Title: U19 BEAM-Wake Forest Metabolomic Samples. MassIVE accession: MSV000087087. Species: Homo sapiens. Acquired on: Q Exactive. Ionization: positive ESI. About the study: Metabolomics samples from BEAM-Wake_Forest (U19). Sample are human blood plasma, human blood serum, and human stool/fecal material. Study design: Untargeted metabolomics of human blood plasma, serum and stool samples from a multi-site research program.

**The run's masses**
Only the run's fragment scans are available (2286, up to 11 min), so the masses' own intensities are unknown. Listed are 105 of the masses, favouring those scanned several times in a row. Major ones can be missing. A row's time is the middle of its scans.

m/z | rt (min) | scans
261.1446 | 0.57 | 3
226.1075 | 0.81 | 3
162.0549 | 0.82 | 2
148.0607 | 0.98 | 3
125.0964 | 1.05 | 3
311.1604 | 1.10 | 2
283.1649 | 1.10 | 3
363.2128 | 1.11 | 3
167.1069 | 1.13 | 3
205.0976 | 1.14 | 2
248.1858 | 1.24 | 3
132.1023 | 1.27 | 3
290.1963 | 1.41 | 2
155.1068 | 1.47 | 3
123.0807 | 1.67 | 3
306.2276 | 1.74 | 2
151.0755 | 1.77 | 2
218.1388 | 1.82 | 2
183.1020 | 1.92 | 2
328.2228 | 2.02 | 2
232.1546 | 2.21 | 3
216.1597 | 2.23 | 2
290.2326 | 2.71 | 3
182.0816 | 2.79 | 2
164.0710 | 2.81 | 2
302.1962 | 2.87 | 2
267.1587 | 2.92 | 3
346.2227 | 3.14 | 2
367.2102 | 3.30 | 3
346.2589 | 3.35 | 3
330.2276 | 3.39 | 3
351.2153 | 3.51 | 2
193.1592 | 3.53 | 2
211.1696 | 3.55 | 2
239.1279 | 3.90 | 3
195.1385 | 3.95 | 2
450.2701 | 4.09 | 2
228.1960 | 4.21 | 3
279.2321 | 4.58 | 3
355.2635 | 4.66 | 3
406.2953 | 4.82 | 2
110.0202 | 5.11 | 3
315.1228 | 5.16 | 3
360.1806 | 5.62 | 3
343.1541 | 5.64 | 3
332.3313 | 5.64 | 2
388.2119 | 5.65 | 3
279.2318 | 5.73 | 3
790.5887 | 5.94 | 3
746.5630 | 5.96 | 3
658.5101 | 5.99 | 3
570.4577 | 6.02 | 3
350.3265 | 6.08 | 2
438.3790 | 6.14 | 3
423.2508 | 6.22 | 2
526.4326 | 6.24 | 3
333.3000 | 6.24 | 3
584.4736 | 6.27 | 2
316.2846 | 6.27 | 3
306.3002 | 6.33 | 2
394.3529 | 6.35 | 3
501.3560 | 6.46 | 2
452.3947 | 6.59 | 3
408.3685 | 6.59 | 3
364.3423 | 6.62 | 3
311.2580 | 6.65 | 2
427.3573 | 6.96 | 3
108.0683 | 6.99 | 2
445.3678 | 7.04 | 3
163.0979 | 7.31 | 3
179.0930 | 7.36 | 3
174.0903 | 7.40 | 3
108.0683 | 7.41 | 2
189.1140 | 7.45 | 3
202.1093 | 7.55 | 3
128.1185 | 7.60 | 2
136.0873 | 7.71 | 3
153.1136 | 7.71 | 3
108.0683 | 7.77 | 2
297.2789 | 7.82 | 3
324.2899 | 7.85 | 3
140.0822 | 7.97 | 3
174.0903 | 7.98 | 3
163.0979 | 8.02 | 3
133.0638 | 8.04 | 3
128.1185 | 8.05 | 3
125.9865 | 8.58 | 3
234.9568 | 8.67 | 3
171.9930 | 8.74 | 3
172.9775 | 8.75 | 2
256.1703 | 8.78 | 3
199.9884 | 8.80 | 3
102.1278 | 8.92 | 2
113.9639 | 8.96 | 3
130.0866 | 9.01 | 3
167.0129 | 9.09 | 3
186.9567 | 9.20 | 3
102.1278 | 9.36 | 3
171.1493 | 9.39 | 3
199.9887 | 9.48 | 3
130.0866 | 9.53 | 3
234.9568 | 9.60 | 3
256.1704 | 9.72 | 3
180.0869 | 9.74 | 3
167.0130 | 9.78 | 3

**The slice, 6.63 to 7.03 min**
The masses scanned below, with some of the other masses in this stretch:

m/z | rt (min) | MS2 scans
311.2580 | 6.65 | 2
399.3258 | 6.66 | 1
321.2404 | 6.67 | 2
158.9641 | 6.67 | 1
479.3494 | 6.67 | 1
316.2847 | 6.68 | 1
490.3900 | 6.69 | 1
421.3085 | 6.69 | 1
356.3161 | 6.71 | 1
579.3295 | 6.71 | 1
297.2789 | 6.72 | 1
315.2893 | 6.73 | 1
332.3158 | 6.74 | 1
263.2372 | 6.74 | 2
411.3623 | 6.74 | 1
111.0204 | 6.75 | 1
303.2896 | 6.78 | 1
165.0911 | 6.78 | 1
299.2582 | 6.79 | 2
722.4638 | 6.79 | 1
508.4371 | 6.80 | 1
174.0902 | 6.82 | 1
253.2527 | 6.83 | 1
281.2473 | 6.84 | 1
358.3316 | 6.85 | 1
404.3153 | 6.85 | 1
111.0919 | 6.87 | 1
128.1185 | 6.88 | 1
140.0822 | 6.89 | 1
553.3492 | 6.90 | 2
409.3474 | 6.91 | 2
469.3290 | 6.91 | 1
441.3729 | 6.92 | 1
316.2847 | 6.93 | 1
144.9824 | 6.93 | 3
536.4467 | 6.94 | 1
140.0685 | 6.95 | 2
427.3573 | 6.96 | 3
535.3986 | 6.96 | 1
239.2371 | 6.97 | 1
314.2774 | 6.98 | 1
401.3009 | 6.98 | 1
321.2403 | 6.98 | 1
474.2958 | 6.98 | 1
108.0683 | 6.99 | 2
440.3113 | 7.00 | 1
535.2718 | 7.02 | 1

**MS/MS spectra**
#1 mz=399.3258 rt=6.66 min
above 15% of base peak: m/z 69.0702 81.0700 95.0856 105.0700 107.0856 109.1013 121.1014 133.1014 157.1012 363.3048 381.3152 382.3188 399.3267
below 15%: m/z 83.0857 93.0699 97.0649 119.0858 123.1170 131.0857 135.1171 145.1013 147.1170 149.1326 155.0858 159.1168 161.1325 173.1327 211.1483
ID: Composition C27H43O2+; not identified further. (p = 0.99). Class: Steroids and steroid derivatives.
Peak formulas, by exact mass: 69.0702: C5H9+ | 81.0700: C6H9+ | 83.0857: C6H11+ | 93.0699: C7H9+ | 95.0856: C7H11+ | 97.0649: C6H9O+ | 105.0700: C8H9+ | 107.0856: C8H11+ | 109.1013: C8H13+ | 119.0858: C9H11+ | 123.1170: C9H15+ | 131.0857: C10H11+ | 133.1014: C10H13+ | 135.1171: C10H15+ | 145.1013: C11H13+ | 147.1170: C11H15+ | 149.1326: C11H17+ | 155.0858: C12H11+ | 157.1012: C12H13+ | 159.1168: C12H15+ | 161.1325: C12H17+ | 173.1327: C13H17+ | 211.1483: C16H19+ (loss of C11H24O2) | 363.3048: C27H39+ (loss of 2 H2O) | 381.3152: C27H41O+ (loss of H2O) | 399.3267: C27H43O2+ (precursor)

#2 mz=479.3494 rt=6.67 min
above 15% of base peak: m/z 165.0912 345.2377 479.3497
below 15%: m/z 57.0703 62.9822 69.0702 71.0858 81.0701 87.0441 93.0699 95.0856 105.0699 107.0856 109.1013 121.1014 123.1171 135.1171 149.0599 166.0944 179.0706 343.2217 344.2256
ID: Composition C30H48NaO3+; not identified further. This ion alone may not settle the call. (p = 0.94).
Peak formulas, by exact mass: 69.0702: C5H9+ | 81.0701: C6H9+ | 87.0441: C4H7O2+ | 95.0856: C7H11+ | 107.0856: C8H11+ | 109.1013: C8H13+ | 123.1171: C9H15+ | 165.0912: C10H13O2+ | 179.0706: C10H11O3+ | 479.3497: C30H48NaO3+ (precursor)

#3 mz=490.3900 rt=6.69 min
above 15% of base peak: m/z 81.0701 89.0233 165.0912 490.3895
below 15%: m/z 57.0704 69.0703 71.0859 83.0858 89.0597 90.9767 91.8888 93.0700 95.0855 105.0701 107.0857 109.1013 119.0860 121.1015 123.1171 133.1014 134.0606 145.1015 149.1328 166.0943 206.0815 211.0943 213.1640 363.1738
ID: Ion formula probably C30H52NO4+. (p = 0.59).
Peak formulas, by exact mass: 57.0704: C4H9+ | 69.0703: C5H9+ | 71.0859: C5H11+ | 81.0701: C6H9+ | 83.0858: C6H11+ | 89.0233: C3H5O3+ | 93.0700: C7H9+ | 95.0855: C7H11+ | 105.0701: C8H9+ | 107.0857: C8H11+ | 109.1013: C8H13+ | 119.0860: C9H11+ | 123.1171: C9H15+ | 133.1014: C10H13+ | 134.0606: C8H8NO+ | 145.1015: C11H13+ | 149.1328: C11H17+ | 165.0912: C10H13O2+ | 206.0815: C11H12NO3+ | 213.1640: C16H21+ | 490.3895: C30H52NO4+ (precursor)

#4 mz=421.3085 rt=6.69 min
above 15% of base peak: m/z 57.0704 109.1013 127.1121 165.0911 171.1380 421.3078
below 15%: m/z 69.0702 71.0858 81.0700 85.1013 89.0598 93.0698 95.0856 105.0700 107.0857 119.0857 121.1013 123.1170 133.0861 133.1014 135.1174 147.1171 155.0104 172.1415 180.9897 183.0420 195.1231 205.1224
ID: Composition C27H42NaO2+; not identified further. This ion alone may not settle the call. (p = 0.91).
Peak formulas, by exact mass: 57.0704: C4H9+ | 69.0702: C5H9+ | 71.0858: C5H11+ | 81.0700: C6H9+ | 85.1013: C6H13+ | 93.0698: C7H9+ | 95.0856: C7H11+ | 105.0700: C8H9+ | 107.0857: C8H11+ | 109.1013: C8H13+ | 119.0857: C9H11+ | 123.1170: C9H15+ | 127.1121: C8H15O+ | 133.1014: C10H13+ | 135.1174: C10H15+ | 147.1171: C11H15+ | 165.0911: C10H13O2+ | 171.1380: C10H19O2+ | 183.0420: C10H8NaO2+ | 205.1224: C13H17O2+ | 421.3078: C27H42NaO2+ (precursor)

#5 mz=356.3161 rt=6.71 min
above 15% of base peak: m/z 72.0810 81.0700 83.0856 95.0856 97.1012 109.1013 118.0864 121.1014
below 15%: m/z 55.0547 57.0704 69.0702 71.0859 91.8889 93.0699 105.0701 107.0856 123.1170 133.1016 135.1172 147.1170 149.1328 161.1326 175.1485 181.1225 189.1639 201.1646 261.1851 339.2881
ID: Likely formula C21H41NO3 ([M+H]+, ion C21H42NO3+). (p = 0.96). Class: Carboxylic acids and derivatives.
Possible structures for C21H41NO3 [M+H]+ (probability): 0.19 N-Palmitoyl valine, CCCCCCCCCCCCCCCC(=O)NC(C(=O)O)C(C)C | 0.03 2-(hexadecanoylamino)pentanoic acid, CCCCCCCCCCCCCCCC(=O)NC(CCC)C(=O)O | 0.78 not listed
Peak formulas, by exact mass: 55.0547: C4H7+ | 57.0704: C4H9+ | 69.0702: C5H9+ | 71.0859: C5H11+ | 72.0810: C4H10N+ | 81.0700: C6H9+ | 83.0856: C6H11+ | 93.0699: C7H9+ | 95.0856: C7H11+ | 97.1012: C7H13+ | 105.0701: C8H9+ | 107.0856: C8H11+ | 109.1013: C8H13+ | 118.0864: C5H12NO2+ | 123.1170: C9H15+ | 133.1016: C10H13+ | 135.1172: C10H15+ | 147.1170: C11H15+ | 149.1328: C11H17+ | 161.1326: C12H17+ | 175.1485: C13H19+ | 181.1225: C11H17O2+ | 189.1639: C14H21+

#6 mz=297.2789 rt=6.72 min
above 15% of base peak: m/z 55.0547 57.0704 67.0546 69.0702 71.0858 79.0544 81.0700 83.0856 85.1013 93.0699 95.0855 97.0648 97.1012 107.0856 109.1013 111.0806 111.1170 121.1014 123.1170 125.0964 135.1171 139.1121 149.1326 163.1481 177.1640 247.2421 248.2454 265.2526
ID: Composition C19H37O2+; not identified further. (p = 1.00). Class: Fatty Acyls.
Peak formulas, by exact mass: 55.0547: C4H7+ | 57.0704: C4H9+ | 67.0546: C5H7+ | 69.0702: C5H9+ | 71.0858: C5H11+ | 79.0544: C6H7+ | 81.0700: C6H9+ | 83.0856: C6H11+ | 85.1013: C6H13+ | 93.0699: C7H9+ | 95.0855: C7H11+ | 97.0648: C6H9O+ | 97.1012: C7H13+ | 107.0856: C8H11+ | 109.1013: C8H13+ (loss of C11H24O2) | 111.0806: C7H11O+ (loss of C12H26O) | 111.1170: C8H15+ (loss of C11H22O2) | 123.1170: C9H15+ (loss of C10H22O2) | 125.0964: C8H13O+ (loss of C11H24O) | 135.1171: C10H15+ | 139.1121: C9H15O+ (loss of C10H22O) | 149.1326: C11H17+ | 163.1481: C12H19+ | 247.2421: C18H31+ | 265.2526: C18H33O+ (loss of CH4O)

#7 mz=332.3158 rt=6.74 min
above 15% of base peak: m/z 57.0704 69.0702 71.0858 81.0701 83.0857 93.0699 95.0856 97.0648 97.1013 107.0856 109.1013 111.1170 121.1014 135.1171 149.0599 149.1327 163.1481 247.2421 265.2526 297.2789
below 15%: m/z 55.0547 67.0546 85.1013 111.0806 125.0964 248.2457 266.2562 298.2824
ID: Composition C19H42NO3+; not identified further. (p = 0.98). Class: Fatty Acyls.
Peak formulas, by exact mass: 55.0547: C4H7+ | 57.0704: C4H9+ | 67.0546: C5H7+ | 69.0702: C5H9+ | 71.0858: C5H11+ | 81.0701: C6H9+ | 83.0857: C6H11+ | 85.1013: C6H13+ | 93.0699: C7H9+ | 95.0856: C7H11+ | 97.0648: C6H9O+ | 97.1013: C7H13+ | 107.0856: C8H11+ | 109.1013: C8H13+ | 111.0806: C7H11O+ | 111.1170: C8H15+ | 125.0964: C8H13O+ | 135.1171: C10H15+ | 149.1327: C11H17+ | 163.1481: C12H19+ | 247.2421: C18H31+ | 265.2526: C18H33O+ | 297.2789: C19H37O2+ (loss of H2O + NH3)

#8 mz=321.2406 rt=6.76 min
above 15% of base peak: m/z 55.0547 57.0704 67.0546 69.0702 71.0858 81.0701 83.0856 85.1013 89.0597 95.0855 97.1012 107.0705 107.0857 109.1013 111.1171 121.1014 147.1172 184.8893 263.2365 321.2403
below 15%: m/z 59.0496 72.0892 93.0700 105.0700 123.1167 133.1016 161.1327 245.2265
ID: Ion formula probably C18H34NaO3+. This ion alone may not settle the call. (p = 0.85).
Peak formulas, by exact mass: 55.0547: C4H7+ | 57.0704: C4H9+ | 59.0496: C3H7O+ | 67.0546: C5H7+ | 69.0702: C5H9+ | 71.0858: C5H11+ | 81.0701: C6H9+ | 83.0856: C6H11+ | 85.1013: C6H13+ | 93.0700: C7H9+ | 95.0855: C7H11+ | 97.1012: C7H13+ | 105.0700: C8H9+ | 107.0705: C4H11O3+ | 107.0857: C8H11+ | 109.1013: C8H13+ | 111.1171: C8H15+ | 123.1167: C9H15+ (loss of C9H19NaO3) | 133.1016: C10H13+ | 147.1172: C11H15+ | 161.1327: C12H17+ | 245.2265: C18H29+ | 263.2365: C18H31O+ | 321.2403: C18H34NaO3+ (precursor)

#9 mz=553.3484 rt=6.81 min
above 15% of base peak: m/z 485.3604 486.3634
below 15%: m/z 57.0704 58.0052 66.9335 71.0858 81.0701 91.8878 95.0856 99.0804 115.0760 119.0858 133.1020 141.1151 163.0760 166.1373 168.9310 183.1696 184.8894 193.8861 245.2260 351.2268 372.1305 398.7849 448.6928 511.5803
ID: Ion formula probably C29H49N2O8+. (p = 0.57).
Peak formulas, by exact mass: 57.0704: C4H9+ | 71.0858: C5H11+ | 81.0701: C6H9+ | 95.0856: C7H11+ | 99.0804: C6H11O+ | 115.0760: C6H11O2+ | 119.0858: C9H11+ | 133.1020: C10H13+ | 163.0760: C10H11O2+ | 245.2260: C18H29+

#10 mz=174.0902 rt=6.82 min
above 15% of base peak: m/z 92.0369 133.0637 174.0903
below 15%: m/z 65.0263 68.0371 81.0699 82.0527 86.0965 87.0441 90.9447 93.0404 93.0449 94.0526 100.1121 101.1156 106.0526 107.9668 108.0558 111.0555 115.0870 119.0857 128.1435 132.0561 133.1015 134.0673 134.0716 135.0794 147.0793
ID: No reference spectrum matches. No formula scored well. Losses from the precursor: HCN to 147.0793. By mass alone: 134.0716 C7H8N3+, 132.0561 C7H6N3+, 119.0857 C9H11+, 108.0558 C5H6N3+, 100.1121 C6H14N+, 86.0965 C5H12N+.

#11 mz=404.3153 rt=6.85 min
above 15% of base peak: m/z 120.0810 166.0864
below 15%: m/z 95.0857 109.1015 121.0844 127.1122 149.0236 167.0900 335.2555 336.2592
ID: Likely Phe-C16:0, CCCCCCCCCCCCCCCC(=O)NC(Cc1ccccc1)C(=O)O or a close isomer (C25H41NO3, [M+H]+). (p = 0.80). Class: Carboxylic acids and derivatives.
Peak formulas, by exact mass: 109.1015: C8H13+ | 120.0810: C8H10N+ | 149.0236: C8H5O3+ | 166.0864: C9H12NO2+

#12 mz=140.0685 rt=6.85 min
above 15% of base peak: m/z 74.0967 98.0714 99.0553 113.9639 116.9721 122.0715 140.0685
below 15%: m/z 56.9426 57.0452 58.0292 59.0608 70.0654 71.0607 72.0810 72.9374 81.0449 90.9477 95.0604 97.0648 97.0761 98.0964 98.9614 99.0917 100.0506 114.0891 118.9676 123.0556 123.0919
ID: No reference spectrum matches. No formula scored well. By mass alone: 99.0553 C4H7N2O+, 98.0714 C4H8N3+, 95.0604 C5H7N2+, 81.0449 C4H5N2+, 71.0607 C3H7N2+, 70.0654 C4H8N+, 58.0292 C2H4NO+.

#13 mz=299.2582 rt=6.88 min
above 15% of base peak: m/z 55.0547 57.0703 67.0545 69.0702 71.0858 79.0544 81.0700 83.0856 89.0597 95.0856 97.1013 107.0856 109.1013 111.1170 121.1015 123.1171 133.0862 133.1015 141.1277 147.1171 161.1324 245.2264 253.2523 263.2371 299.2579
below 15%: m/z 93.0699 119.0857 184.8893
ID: Likely formula C18H34O3 ([M+H]+, ion C18H35O3+). (p = 0.83). Class: Fatty Acyls.
Peak formulas, by exact mass: 55.0547: C4H7+ | 57.0703: C4H9+ | 67.0545: C5H7+ | 69.0702: C5H9+ | 71.0858: C5H11+ | 79.0544: C6H7+ | 81.0700: C6H9+ | 83.0856: C6H11+ | 93.0699: C7H9+ | 95.0856: C7H11+ | 97.1013: C7H13+ | 107.0856: C8H11+ | 109.1013: C8H13+ (loss of C10H22O3) | 111.1170: C8H15+ (loss of C10H20O3) | 119.0857: C9H11+ | 123.1171: C9H15+ (loss of C9H20O3) | 133.1015: C10H13+ | 141.1277: C9H17O+ (loss of C9H18O2) | 147.1171: C11H15+ | 161.1324: C12H17+ | 245.2264: C18H29+ (loss of 3 H2O) | 253.2523: C17H33O+ (loss of CH2O2) | 263.2371: C18H31O+ (loss of 2 H2O) | 299.2579: C18H35O3+ (precursor)

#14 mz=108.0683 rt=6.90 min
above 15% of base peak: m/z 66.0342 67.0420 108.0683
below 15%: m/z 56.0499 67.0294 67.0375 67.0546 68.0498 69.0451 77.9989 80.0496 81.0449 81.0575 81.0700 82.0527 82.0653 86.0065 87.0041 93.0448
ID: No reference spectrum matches. No formula scored well. Losses from the precursor: HCN to 81.0575. By mass alone: 93.0448 C5H5N2+, 81.0449 C4H5N2+, 80.0496 C5H6N+, 69.0451 C3H5N2+, 68.0498 C4H6N+, 67.0546 C5H7+, 67.0294 C3H3N2+, 66.0342 C4H4N+.

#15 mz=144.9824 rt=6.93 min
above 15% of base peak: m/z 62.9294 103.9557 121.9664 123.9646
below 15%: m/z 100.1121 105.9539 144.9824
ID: Reads as inorganic or metal-containing ion. (p = 0.80)

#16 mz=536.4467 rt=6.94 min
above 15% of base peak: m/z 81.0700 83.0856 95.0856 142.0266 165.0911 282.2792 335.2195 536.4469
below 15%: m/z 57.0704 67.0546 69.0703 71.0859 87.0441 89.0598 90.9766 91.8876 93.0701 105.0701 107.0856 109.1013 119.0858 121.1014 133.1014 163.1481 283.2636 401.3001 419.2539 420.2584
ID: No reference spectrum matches. No formula scored well. By mass alone: 163.1481 C12H19+, 133.1014 C10H13+, 119.0858 C9H11+, 109.1013 C8H13+, 107.0856 C8H11+, 105.0701 C8H9+, 95.0856 C7H11+, 93.0701 C7H9+, 89.0598 C4H9O2+, 87.0441 C4H7O2+, 83.0856 C6H11+, 81.0700 C6H9+, 71.0859 C5H11+, 69.0703 C5H9+, 67.0546 C5H7+, 57.0704 C4H9+.

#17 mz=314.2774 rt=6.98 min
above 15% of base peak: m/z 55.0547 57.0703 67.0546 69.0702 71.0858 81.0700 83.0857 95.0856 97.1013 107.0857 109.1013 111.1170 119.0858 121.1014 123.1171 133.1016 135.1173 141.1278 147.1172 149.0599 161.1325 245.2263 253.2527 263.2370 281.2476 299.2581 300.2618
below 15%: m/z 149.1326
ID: Likely formula C19H36O3 ([M+H]+, ion C19H37O3+). (p = 0.86) Class: Fatty Acyls. The selected precursor is its M+1 isotope peak.

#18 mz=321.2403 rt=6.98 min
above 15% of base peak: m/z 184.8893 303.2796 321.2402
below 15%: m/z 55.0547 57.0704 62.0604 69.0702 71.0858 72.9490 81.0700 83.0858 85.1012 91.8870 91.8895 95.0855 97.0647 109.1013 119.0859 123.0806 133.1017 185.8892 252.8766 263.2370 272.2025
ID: Composition C18H34NaO3+; not identified further. This ion alone may not settle the call.

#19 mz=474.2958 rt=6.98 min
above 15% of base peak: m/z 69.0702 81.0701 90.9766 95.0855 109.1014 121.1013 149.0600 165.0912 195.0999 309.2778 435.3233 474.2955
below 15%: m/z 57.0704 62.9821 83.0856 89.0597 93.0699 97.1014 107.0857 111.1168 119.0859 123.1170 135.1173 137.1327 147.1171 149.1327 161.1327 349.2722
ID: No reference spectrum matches. No formula scored well. By mass alone: 161.1327 C12H17+, 149.1327 C11H17+, 147.1171 C11H15+, 137.1327 C10H17+, 135.1173 C10H15+, 123.1170 C9H15+, 119.0859 C9H11+, 111.1168 C8H15+, 109.1014 C8H13+, 107.0857 C8H11+, 97.1014 C7H13+, 95.0855 C7H11+, 93.0699 C7H9+, 89.0597 C4H9O2+, 83.0856 C6H11+, 81.0701 C6H9+, 69.0702 C5H9+, 57.0704 C4H9+.

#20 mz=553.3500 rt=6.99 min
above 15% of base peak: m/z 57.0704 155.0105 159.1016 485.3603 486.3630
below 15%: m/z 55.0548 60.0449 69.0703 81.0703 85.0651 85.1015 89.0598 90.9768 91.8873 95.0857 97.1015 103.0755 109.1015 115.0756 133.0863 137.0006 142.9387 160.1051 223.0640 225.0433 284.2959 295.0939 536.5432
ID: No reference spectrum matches. No formula scored well. By mass alone: 159.1016 C8H15O3+, 109.1015 C8H13+, 97.1015 C7H13+, 95.0857 C7H11+, 85.0651 C5H9O+, 81.0703 C6H9+, 57.0704 C4H9+, 55.0548 C4H7+.

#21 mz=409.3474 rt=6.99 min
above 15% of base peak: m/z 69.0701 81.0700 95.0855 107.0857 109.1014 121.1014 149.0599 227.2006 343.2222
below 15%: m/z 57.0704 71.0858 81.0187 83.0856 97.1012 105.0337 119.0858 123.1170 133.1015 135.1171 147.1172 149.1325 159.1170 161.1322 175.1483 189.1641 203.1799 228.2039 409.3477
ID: Composition C29H45O+; not identified further. A better scan would help confirm this. (p = 0.91).
Peak formulas, by exact mass: 57.0704: C4H9+ | 69.0701: C5H9+ | 71.0858: C5H11+ | 81.0700: C6H9+ | 83.0856: C6H11+ | 95.0855: C7H11+ | 97.1012: C7H13+ | 105.0337: C7H5O+ | 107.0857: C8H11+ | 109.1014: C8H13+ | 119.0858: C9H11+ | 123.1170: C9H15+ | 133.1015: C10H13+ | 135.1171: C10H15+ | 147.1172: C11H15+ | 149.1325: C11H17+ | 159.1170: C12H15+ | 161.1322: C12H17+ | 175.1483: C13H19+ | 189.1641: C14H21+ | 203.1799: C15H23+ | 409.3477: C29H45O+ (precursor)

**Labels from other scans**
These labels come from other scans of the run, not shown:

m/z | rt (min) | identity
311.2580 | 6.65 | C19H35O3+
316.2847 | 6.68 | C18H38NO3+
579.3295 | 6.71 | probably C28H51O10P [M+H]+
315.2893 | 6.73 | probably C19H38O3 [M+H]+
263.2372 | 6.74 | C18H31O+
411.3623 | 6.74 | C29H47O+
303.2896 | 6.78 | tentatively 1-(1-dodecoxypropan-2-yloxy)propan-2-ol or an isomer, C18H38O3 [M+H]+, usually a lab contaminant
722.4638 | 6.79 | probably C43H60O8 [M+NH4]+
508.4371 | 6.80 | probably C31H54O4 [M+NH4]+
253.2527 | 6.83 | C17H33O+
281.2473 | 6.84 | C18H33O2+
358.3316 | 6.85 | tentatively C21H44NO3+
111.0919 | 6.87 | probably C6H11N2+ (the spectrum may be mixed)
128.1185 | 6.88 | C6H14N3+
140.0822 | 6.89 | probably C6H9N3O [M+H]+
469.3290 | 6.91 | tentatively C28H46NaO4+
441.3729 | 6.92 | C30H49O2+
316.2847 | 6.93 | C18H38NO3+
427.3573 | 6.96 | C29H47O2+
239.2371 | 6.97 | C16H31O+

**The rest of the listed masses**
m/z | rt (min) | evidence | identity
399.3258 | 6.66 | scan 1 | C27H43O2+
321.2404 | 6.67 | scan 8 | tentatively C18H34NaO3+
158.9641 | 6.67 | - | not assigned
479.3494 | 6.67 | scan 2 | probably C30H48NaO3+
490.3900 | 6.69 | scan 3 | tentatively C30H52NO4+
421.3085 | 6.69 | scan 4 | probably C27H42NaO2+
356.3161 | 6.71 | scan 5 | probably C21H41NO3 [M+H]+
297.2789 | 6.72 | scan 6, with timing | probably [M+H-H2O]+ of the molecule that gives 315.2893 (C19H38O3)
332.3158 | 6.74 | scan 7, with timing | probably [M+NH4]+ of the molecule that gives 315.2893 (C19H38O3)
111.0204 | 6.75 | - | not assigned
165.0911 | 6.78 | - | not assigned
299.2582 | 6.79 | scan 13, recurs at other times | probably C18H34O3 [M+H]+ (perhaps background, or a peak's tail)
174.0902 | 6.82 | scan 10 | not assigned
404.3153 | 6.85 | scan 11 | likely Phe-C16:0 or an isomer, C25H41NO3 [M+H]+
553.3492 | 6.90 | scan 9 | tentatively C29H49N2O8+
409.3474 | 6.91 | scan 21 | probably C29H45O+
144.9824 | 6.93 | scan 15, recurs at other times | probably an inorganic or metal-containing ion (perhaps background, or a peak's tail)
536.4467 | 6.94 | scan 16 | not assigned
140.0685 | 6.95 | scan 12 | not assigned
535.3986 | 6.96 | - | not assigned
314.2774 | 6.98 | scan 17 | perhaps an isotope peak of C19H37O3+
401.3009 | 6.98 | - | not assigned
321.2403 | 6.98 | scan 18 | probably C18H34NaO3+
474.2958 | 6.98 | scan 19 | not assigned
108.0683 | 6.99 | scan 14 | not assigned
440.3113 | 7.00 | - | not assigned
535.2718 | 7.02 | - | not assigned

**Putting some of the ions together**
- At 6.73 min, 3 masses probably come from one molecule, C19H38O3: 315.2893 [M+H]+, 332.3158 [M+NH4]+ and 297.2789 [M+H-H2O]+.